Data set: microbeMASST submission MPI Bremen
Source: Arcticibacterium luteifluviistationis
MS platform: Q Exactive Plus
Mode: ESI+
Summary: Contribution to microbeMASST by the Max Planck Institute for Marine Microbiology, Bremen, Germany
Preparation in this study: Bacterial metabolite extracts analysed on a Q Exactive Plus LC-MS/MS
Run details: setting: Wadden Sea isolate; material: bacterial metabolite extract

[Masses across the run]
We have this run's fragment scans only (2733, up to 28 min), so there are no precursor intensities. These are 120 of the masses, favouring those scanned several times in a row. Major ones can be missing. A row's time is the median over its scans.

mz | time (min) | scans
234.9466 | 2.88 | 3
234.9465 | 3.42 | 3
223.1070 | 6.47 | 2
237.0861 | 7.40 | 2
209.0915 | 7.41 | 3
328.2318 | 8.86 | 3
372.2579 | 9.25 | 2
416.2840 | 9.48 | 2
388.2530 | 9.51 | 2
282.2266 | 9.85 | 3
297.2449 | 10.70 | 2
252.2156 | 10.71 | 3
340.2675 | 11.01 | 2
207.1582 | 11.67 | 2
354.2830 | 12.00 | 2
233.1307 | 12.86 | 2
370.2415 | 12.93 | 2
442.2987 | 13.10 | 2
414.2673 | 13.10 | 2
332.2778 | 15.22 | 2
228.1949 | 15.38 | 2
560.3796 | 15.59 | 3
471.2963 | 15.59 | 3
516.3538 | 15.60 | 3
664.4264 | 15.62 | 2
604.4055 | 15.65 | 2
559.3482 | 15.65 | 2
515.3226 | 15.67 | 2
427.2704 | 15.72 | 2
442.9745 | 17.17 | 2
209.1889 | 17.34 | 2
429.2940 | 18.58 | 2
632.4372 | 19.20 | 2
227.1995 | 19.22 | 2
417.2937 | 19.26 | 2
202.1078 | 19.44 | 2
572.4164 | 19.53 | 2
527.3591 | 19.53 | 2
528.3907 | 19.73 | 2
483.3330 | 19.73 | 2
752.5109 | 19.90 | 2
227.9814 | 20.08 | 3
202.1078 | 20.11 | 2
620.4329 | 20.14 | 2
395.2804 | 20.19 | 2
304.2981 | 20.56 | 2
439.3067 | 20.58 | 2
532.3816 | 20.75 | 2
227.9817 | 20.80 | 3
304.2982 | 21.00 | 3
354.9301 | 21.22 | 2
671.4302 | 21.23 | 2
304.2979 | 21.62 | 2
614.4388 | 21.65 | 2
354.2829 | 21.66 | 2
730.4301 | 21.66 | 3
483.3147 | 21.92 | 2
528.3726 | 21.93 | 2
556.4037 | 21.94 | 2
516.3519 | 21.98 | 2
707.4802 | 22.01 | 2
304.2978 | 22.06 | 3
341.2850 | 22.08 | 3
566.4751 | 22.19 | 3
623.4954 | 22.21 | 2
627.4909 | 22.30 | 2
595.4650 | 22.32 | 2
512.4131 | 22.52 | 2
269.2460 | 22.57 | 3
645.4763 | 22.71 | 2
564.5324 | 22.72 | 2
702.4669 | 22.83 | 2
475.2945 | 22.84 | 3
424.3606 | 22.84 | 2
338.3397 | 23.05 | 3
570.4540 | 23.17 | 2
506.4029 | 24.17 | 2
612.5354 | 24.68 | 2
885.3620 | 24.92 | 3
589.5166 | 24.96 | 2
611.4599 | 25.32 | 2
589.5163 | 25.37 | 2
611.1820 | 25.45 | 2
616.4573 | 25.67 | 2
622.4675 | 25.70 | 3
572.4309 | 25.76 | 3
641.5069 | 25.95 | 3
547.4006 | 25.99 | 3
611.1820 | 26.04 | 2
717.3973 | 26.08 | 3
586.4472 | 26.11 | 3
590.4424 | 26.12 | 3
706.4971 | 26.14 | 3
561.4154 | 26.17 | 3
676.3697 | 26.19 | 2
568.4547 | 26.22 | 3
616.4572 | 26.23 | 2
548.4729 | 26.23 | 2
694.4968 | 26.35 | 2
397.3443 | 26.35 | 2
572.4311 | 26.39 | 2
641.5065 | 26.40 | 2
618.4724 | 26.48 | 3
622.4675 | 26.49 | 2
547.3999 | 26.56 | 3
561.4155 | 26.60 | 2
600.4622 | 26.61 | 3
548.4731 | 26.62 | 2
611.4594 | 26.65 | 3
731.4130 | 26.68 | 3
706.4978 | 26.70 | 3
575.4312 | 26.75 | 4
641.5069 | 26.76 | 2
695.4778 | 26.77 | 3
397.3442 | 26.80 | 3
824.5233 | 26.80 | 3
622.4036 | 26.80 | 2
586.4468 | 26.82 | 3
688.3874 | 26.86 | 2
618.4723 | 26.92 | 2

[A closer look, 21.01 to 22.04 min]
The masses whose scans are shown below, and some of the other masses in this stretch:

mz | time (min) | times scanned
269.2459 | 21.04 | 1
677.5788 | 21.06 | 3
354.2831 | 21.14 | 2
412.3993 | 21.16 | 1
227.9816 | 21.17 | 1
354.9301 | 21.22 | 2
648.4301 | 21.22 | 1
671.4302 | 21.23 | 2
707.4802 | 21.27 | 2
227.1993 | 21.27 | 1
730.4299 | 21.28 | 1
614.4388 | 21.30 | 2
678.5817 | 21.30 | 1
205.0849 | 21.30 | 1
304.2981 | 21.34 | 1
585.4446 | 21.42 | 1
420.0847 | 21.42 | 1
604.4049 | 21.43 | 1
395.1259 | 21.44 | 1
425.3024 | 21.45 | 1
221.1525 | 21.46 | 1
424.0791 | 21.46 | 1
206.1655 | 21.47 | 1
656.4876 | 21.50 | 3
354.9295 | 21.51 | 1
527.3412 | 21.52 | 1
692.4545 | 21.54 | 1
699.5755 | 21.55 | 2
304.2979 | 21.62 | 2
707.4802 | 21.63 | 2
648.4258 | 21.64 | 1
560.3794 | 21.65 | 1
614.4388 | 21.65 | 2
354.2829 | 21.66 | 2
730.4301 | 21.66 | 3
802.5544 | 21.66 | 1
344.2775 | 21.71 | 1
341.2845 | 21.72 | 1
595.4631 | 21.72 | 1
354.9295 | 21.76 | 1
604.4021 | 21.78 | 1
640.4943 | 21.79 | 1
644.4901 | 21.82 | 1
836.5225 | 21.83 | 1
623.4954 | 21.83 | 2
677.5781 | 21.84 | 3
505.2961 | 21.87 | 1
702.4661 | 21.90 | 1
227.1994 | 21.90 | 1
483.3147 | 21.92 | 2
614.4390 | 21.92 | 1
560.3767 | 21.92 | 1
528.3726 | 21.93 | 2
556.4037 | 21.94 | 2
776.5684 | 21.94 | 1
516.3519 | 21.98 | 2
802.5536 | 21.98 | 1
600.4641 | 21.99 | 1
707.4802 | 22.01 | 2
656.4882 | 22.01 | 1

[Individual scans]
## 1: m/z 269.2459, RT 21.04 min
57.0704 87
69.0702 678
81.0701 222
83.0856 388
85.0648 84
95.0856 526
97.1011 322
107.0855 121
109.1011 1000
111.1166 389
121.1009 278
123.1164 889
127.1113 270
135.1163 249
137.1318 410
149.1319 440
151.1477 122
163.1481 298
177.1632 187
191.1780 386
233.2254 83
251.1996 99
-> Likely formula C17H32O2 ([M+H]+, ion C17H33O2+).
Annotated peaks:
233.2254 C17H29+ (loss of 2 H2O)
151.1477 C11H19+
137.1318 C10H17+
135.1163 C10H15+
127.1113 C8H15O+
123.1164 C9H15+
121.1009 C9H13+
111.1166 C8H15+
109.1011 C8H13+
107.0855 C8H11+
97.1011 C7H13+
95.0856 C7H11+
85.0648 C5H9O+
83.0856 C6H11+
81.0701 C6H9+
69.0702 C5H9+
57.0704 C4H9+
Chance of each structure for C17H32O2 [M+H]+:
CC(O)CC1C(C)(O)CCC2C(C)(C)CCCC21C, p=16%
other, p=84%

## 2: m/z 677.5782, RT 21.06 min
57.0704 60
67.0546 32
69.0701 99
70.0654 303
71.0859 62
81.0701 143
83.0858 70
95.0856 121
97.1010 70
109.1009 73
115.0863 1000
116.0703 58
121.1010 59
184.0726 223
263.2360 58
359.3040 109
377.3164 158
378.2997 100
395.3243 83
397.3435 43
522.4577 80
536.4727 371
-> [M+H]+ of C41H76N2O5; a weak lead is CCCC=CCC=CCCCCCCCC(=O)OC(CCCCCCCCCCC)CCCCCCCC(=O)NC(CCCN)C(=O)O or something close to it.
Annotated peaks:
378.2997 C23H40NO3+
377.3164 C23H41N2O2+
359.3040 C23H39N2O+
263.2360 C18H31O+
121.1010 C9H13+
116.0703 C5H10NO2+
115.0863 C5H11N2O+
109.1009 C8H13+
97.1010 C7H13+
95.0856 C7H11+
83.0858 C6H11+
81.0701 C6H9+
71.0859 C5H11+
70.0654 C4H8N+
69.0701 C5H9+
57.0704 C4H9+

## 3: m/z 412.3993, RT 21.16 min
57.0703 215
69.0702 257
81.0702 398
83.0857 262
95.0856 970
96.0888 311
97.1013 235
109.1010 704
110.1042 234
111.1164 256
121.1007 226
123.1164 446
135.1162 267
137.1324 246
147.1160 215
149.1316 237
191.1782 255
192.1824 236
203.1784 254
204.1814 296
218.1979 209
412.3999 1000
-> Fragments with one fitting formula: 149.1316 C11H17+, 147.1160 C11H15+, 137.1324 C10H17+, 135.1162 C10H15+, 123.1164 C9H15+, 121.1007 C9H13+, 111.1164 C8H15+, 109.1010 C8H13+, 97.1013 C7H13+, 95.0856 C7H11+, 83.0857 C6H11+, 81.0702 C6H9+, 69.0702 C5H9+, 57.0703 C4H9+.

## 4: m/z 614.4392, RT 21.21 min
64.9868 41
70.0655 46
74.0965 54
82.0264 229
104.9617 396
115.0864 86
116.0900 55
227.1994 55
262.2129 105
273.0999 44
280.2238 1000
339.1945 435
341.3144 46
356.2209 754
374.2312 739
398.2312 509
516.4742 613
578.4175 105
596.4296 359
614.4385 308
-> Ion formula probably C32H65NNaO6S+.
Annotated peaks:
614.4385 precursor
596.4296 C32H63NNaO5S+ (loss of H2O)
516.4742 C32H63NNaO2+ (loss of H2O4S)
398.2312 C19H37NNaO4S+
339.1945 C17H32NaO3S+
280.2238 C15H31NNaO2+
262.2129 C15H29NNaO+
227.1994 C14H27O2+
104.9617 H2NaO3S+
82.0264 C2H5NNaO+
74.0965 C4H12N+
70.0655 C4H8N+
Chance of each structure for C32H65NO6S [M+Na]+:
CC(C)CCCCCCCCCCCC(O)C(CS(=O)(=O)O)NC(=O)C(O)CCCCCCCCCCC(C)C, p=19%
other, p=81%

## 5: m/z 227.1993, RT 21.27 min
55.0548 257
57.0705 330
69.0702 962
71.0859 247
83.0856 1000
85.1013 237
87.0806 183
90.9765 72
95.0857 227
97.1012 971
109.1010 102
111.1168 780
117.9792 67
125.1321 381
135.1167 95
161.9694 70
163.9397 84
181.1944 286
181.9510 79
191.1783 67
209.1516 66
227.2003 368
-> Likely formula C14H26O2 ([M+H]+, ion C14H27O2+).
Annotated peaks:
227.2003 precursor
191.1783 C14H23+ (loss of 2 H2O)
181.1944 C13H25+ (loss of CH2O2)
125.1321 C9H17+
111.1168 C8H15+
109.1010 C8H13+
97.1012 C7H13+
95.0857 C7H11+
87.0806 C5H11O+
85.1013 C6H13+
83.0856 C6H11+
71.0859 C5H11+
69.0702 C5H9+
57.0705 C4H9+
55.0548 C4H7+

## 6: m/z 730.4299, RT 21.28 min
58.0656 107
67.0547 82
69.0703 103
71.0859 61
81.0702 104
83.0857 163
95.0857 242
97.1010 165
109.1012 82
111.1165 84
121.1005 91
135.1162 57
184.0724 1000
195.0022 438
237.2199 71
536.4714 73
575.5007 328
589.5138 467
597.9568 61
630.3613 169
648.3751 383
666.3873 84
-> Fragments with one fitting formula: 135.1162 C10H15+, 121.1005 C9H13+, 111.1165 C8H15+, 109.1012 C8H13+, 97.1010 C7H13+, 95.0857 C7H11+, 83.0857 C6H11+, 81.0702 C6H9+, 71.0859 C5H11+, 69.0703 C5H9+, 67.0547 C5H7+, 58.0656 C3H8N+.

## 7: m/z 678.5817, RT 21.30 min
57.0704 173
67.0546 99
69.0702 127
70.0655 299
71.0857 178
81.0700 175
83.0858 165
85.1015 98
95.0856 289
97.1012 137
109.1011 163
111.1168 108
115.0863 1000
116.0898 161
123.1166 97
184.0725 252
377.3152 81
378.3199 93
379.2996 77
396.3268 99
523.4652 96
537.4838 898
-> [M+H]+ of C41H76N2O5; a weak lead is CCCC=CCC=CCCCCCCCC(=O)OC(CCCCCCCCCCC)CCCCCCCC(=O)NC(CCCN)C(=O)O or something close to it. What was isolated is the M+1 isotope of that ion.

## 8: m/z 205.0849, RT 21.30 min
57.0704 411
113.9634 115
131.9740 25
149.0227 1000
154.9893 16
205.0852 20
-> Composition C12H13O3+; not identified further.
Annotated peaks:
205.0852 precursor
149.0227 C8H5O3+ (loss of C4H8)
57.0704 C4H9+

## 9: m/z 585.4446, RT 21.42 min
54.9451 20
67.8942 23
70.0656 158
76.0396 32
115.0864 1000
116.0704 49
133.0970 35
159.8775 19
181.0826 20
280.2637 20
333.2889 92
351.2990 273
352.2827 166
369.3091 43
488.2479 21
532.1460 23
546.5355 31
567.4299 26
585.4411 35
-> Likely formula C32H60N2O7 ([M+H]+, ion C32H61N2O7+). Class: Carboxylic acids and derivatives.
Annotated peaks:
585.4411 precursor
369.3091 C21H41N2O3+
352.2827 C21H38NO3+
351.2990 C21H39N2O2+
333.2889 C21H37N2O+
116.0704 C5H10NO2+
115.0864 C5H11N2O+
70.0656 C4H8N+

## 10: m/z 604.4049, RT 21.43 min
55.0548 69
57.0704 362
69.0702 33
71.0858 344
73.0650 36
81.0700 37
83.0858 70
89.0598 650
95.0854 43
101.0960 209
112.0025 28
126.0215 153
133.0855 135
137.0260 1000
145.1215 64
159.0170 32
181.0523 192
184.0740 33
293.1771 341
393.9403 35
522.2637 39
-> Fragments with one fitting formula: 133.0855 C6H13O3+, 101.0960 C6H13O+, 89.0598 C4H9O2+, 83.0858 C6H11+, 71.0858 C5H11+, 55.0548 C4H7+.

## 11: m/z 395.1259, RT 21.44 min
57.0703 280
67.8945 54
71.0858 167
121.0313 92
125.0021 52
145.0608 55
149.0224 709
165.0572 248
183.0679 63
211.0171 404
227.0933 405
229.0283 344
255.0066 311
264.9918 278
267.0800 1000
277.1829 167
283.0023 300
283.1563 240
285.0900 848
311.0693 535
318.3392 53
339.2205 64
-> Fragments with one fitting formula: 145.0608 C5H9N2O3+, 71.0858 C5H11+, 57.0703 C4H9+. Ranked ion formulas (unconfirmed): C18H23N2O6S+ 0.12.

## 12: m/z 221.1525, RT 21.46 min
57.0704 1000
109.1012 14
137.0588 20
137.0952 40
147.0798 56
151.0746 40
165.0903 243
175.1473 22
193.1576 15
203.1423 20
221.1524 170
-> Tentatively 2,6-Di-tert-butyl-1,4-benzoquinone, CC(C)(C)C1=CC(=O)C=C(C(C)(C)C)C1=O (C14H20O2, [M+H]+).
Annotated peaks:
221.1524 precursor
165.0903 C10H13O2+ (loss of C4H8)
147.0798 C10H11O+ (loss of C4H10O)
137.0952 C9H13O+ (loss of C5H8O)
57.0704 C4H9+
Chance of each structure for C14H20O2 [M+H]+:
2,6-Di-tert-butyl-1,4-benzoquinone, CC(C)(C)C1=CC(=O)C=C(C(C)(C)C)C1=O, p=61%
CC(C)(C)C1=CC(=O)C(C(C)(C)C)=CC1=O, p=13%
3,5-Di-tert-butyl-o-benzoquinone, CC(C)(C)C1=CC(=O)C(=O)C(C(C)(C)C)=C1, p=5%
other, p=21%

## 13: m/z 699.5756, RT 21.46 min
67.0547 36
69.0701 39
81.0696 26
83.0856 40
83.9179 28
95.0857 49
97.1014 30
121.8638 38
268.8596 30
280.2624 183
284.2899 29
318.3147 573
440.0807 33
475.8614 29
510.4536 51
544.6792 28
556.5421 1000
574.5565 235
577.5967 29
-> Ranked ion formulas (unconfirmed): C40H80N2O5P+ 0.19.

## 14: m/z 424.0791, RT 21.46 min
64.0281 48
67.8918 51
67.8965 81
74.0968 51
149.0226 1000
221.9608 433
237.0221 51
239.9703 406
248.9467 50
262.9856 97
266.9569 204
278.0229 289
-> Losses from the precursor: C6H10O4 to 278.0229. Fragments with one fitting formula: 74.0968 C4H12N+.

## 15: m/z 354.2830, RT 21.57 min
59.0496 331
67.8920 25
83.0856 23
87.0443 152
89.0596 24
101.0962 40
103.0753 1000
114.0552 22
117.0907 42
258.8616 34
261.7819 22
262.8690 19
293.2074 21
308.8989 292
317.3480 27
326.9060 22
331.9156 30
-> Likely formula C17H36O6 ([M+NH4]+, ion C17H40NO6+). Class: Organooxygen compounds.
Annotated peaks:
117.0907 C6H13O2+
103.0753 C5H11O2+
87.0443 C4H7O2+
59.0496 C3H7O+
Chance of each structure for C17H36O6 [M+NH4]+:
CCCCOCCOCCOCOCCOCCOCCCC, p=21%
CCCCCCOCCOCCOCCOCCOCCOC, p=7%
other, p=72%

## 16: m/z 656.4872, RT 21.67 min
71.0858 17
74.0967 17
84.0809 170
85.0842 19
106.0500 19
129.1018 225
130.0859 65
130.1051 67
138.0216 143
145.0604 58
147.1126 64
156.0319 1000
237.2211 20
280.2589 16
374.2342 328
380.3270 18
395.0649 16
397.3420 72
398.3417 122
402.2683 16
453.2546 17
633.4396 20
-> Fragments with one fitting formula: 147.1126 C6H15N2O2+, 145.0604 C5H9N2O3+, 130.0859 C6H12NO2+, 129.1018 C6H13N2O+, 84.0809 C5H10N+.

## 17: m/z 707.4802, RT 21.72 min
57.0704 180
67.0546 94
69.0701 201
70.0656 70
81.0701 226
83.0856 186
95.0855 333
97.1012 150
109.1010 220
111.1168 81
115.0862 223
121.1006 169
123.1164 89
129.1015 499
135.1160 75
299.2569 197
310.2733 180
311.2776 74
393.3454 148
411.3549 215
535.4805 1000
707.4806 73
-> Ion formula probably C37H68N2NaO9+. This ion alone may not settle the call.
Annotated peaks:
707.4806 precursor
411.3549 C22H48N2NaO3+
310.2733 C19H36NO2+
299.2569 C18H35O3+
135.1160 C10H15+
129.1015 C6H13N2O+
123.1164 C9H15+
121.1006 C9H13+
115.0862 C5H11N2O+
111.1168 C8H15+
109.1010 C8H13+
97.1012 C7H13+
95.0855 C7H11+
83.0856 C6H11+
81.0701 C6H9+
70.0656 C4H8N+
69.0701 C5H9+
67.0546 C5H7+
57.0704 C4H9+

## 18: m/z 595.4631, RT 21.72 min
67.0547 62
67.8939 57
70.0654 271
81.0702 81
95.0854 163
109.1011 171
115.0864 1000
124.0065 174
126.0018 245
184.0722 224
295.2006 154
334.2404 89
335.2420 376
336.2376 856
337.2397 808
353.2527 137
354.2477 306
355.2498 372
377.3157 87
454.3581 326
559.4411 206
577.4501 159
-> Likely formula C34H62N2O6 ([M+H]+, ion C34H63N2O6+).
Annotated peaks:
377.3157 C23H41N2O2+
336.2376 C16H34NO6+
335.2420 C17H35O6+
295.2006 C16H27N2O3+
115.0864 C5H11N2O+
109.1011 C8H13+
95.0854 C7H11+
81.0702 C6H9+
70.0654 C4H8N+
67.0547 C5H7+

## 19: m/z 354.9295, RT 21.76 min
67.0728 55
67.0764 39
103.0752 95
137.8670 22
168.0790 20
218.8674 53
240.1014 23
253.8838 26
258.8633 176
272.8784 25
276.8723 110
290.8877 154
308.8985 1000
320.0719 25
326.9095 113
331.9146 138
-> Reads as inorganic or metal-containing ion.

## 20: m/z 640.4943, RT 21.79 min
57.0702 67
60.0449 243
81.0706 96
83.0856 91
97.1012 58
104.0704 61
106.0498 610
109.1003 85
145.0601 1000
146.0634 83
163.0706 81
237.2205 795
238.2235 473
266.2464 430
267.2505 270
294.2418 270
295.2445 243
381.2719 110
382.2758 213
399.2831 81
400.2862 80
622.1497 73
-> [M+H]+ of C36H66N2O7; a weak lead is CC(C)CCCCCCCC=CCCC(=O)OC(CCCCCCCCCCC(C)C)CC(=O)NCC(=O)NC(CO)C(=O)O or something close to it. Class: Carboxylic acids and derivatives. What was isolated is the M+1 isotope of that ion.

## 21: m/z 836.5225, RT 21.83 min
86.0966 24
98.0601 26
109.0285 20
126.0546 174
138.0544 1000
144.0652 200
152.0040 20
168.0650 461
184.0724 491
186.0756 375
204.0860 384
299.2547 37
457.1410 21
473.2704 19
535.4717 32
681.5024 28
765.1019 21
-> Fragments with one fitting formula: 168.0650 C8H10NO3+, 144.0652 C6H10NO3+, 138.0544 C7H8NO2+, 126.0546 C6H8NO2+.

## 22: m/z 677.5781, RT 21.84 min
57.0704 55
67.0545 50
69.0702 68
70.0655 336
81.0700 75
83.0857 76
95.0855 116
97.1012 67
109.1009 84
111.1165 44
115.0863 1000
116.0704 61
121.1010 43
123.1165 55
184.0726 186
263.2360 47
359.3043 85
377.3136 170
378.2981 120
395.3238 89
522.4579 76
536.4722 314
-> [M+H]+ of C41H76N2O5; a weak lead is CCCC=CCC=CCCCCCCCC(=O)OC(CCCCCCCCCCC)CCCCCCCC(=O)NC(CCCN)C(=O)O or something close to it.
Annotated peaks:
378.2981 C23H40NO3+
359.3043 C23H39N2O+
263.2360 C18H31O+
123.1165 C9H15+
121.1010 C9H13+
116.0704 C5H10NO2+
115.0863 C5H11N2O+
111.1165 C8H15+
109.1009 C8H13+
97.1012 C7H13+
95.0855 C7H11+
83.0857 C6H11+
81.0700 C6H9+
70.0655 C4H8N+
69.0702 C5H9+
67.0545 C5H7+
57.0704 C4H9+

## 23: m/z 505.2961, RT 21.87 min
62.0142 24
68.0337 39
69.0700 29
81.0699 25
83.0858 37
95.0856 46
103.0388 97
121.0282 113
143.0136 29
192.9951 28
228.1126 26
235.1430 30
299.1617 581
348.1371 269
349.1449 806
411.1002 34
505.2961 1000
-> Fragments with one fitting formula: 103.0388 C4H7O3+, 95.0856 C7H11+.

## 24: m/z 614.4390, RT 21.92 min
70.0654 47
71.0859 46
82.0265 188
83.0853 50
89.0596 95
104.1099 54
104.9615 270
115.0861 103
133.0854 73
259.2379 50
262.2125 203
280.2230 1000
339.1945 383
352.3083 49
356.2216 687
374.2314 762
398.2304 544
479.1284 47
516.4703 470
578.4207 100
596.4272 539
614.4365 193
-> Ion formula probably C32H65NNaO6S+.

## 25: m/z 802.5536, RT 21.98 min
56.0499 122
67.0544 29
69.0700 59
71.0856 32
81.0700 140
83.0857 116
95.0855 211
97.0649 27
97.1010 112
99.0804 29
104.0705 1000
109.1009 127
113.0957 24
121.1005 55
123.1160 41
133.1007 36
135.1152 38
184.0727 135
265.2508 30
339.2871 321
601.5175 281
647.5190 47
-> A weak lead: PS 37:2, C43H80NO10P, [M+H]+.
Annotated peaks:
601.5175 C39H69O4+
184.0727 C5H15NO4P+
123.1160 C9H15+
121.1005 C9H13+
109.1009 C8H13+
104.0705 C4H10NO2+
97.1010 C7H13+
95.0855 C7H11+
83.0857 C6H11+
81.0700 C6H9+
69.0700 C5H9+
56.0499 C3H6N+

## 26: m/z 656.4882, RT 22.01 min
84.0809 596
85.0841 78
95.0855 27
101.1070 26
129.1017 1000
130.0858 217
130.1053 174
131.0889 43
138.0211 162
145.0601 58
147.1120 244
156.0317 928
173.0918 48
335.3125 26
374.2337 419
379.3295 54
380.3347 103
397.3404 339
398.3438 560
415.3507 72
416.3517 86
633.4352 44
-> Fragments with one fitting formula: 147.1120 C6H15N2O2+, 145.0601 C5H9N2O3+, 130.0858 C6H12NO2+, 129.1017 C6H13N2O+, 84.0809 C5H10N+.

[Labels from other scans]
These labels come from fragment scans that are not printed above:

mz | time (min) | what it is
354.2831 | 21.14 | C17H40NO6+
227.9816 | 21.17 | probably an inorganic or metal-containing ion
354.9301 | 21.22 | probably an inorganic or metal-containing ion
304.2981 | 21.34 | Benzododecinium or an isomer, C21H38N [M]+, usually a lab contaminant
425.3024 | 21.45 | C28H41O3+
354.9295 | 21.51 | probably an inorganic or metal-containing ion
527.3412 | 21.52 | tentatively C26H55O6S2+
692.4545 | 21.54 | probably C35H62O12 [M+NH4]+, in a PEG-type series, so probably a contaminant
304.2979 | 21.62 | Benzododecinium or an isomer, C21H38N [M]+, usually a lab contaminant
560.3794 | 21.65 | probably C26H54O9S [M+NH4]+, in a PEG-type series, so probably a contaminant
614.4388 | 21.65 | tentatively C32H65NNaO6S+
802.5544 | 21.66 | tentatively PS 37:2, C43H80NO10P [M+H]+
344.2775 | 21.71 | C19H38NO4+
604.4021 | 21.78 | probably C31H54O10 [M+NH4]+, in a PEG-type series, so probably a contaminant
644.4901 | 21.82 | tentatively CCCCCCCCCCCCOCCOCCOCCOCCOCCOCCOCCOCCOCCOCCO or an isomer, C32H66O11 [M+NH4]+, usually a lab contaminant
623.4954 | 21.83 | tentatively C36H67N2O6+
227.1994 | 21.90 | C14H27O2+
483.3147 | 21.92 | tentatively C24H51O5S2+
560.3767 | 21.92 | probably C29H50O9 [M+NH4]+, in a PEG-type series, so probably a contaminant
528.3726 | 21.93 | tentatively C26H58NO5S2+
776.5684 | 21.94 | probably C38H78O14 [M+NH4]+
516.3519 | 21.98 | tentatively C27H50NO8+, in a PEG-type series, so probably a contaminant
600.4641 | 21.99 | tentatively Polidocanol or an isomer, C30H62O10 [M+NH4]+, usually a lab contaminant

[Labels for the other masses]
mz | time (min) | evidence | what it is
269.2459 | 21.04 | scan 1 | probably C17H32O2 [M+H]+
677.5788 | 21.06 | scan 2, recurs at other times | tentatively CCCC=CCC=CCCCCCCCC(=O)OC(CCCCCCCCCCC)CCCCCCCC(=O)NC(CCCN)C(=O)O or an isomer, C41H76N2O5 [M+H]+ (perhaps background, or a peak's tail)
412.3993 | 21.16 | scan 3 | unknown
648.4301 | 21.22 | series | likely a PEG-type polymer or detergent, in a series 44.026 Da apart in neutral mass
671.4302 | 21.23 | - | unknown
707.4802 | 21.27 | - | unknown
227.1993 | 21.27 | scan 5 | probably C14H26O2 [M+H]+
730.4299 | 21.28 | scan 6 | unknown
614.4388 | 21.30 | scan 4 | tentatively C32H65NNaO6S+
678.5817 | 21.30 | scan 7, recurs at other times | perhaps an isotope peak of C41H77N2O5+ (perhaps background, or a peak's tail)
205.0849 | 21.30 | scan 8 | C12H13O3+
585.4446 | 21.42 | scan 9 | probably C32H60N2O7 [M+H]+
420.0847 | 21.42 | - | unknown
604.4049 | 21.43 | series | likely a PEG-type polymer or detergent, in a series 44.026 Da apart in neutral mass
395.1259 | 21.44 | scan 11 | unknown
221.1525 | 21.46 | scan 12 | tentatively 2,6-Di-tert-butyl-1,4-benzoquinone, C14H20O2 [M+H]+, usually a lab contaminant
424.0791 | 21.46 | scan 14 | unknown
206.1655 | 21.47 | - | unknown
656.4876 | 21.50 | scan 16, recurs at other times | unknown (perhaps background, or a peak's tail)
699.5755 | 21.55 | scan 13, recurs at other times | unknown (perhaps background, or a peak's tail)
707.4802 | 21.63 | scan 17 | tentatively C37H68N2NaO9+
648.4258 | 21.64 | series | likely a PEG-type polymer or detergent, in a series 44.026 Da apart in neutral mass
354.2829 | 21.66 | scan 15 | probably C17H36O6 [M+NH4]+
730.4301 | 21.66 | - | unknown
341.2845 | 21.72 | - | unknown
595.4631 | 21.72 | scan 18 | probably C34H62N2O6 [M+H]+
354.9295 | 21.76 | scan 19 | probably an inorganic or metal-containing ion
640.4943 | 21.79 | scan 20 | perhaps an isotope peak of C36H67N2O7+
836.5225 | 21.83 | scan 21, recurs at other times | unknown (perhaps background, or a peak's tail)
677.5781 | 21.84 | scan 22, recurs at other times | tentatively CCCC=CCC=CCCCCCCCC(=O)OC(CCCCCCCCCCC)CCCCCCCC(=O)NC(CCCN)C(=O)O or an isomer, C41H76N2O5 [M+H]+ (perhaps background, or a peak's tail)
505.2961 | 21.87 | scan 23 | unknown
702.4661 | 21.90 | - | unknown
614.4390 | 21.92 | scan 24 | tentatively C32H65NNaO6S+
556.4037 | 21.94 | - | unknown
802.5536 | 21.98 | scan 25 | tentatively PS 37:2, C43H80NO10P [M+H]+
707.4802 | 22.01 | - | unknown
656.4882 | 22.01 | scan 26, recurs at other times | unknown (perhaps background, or a peak's tail)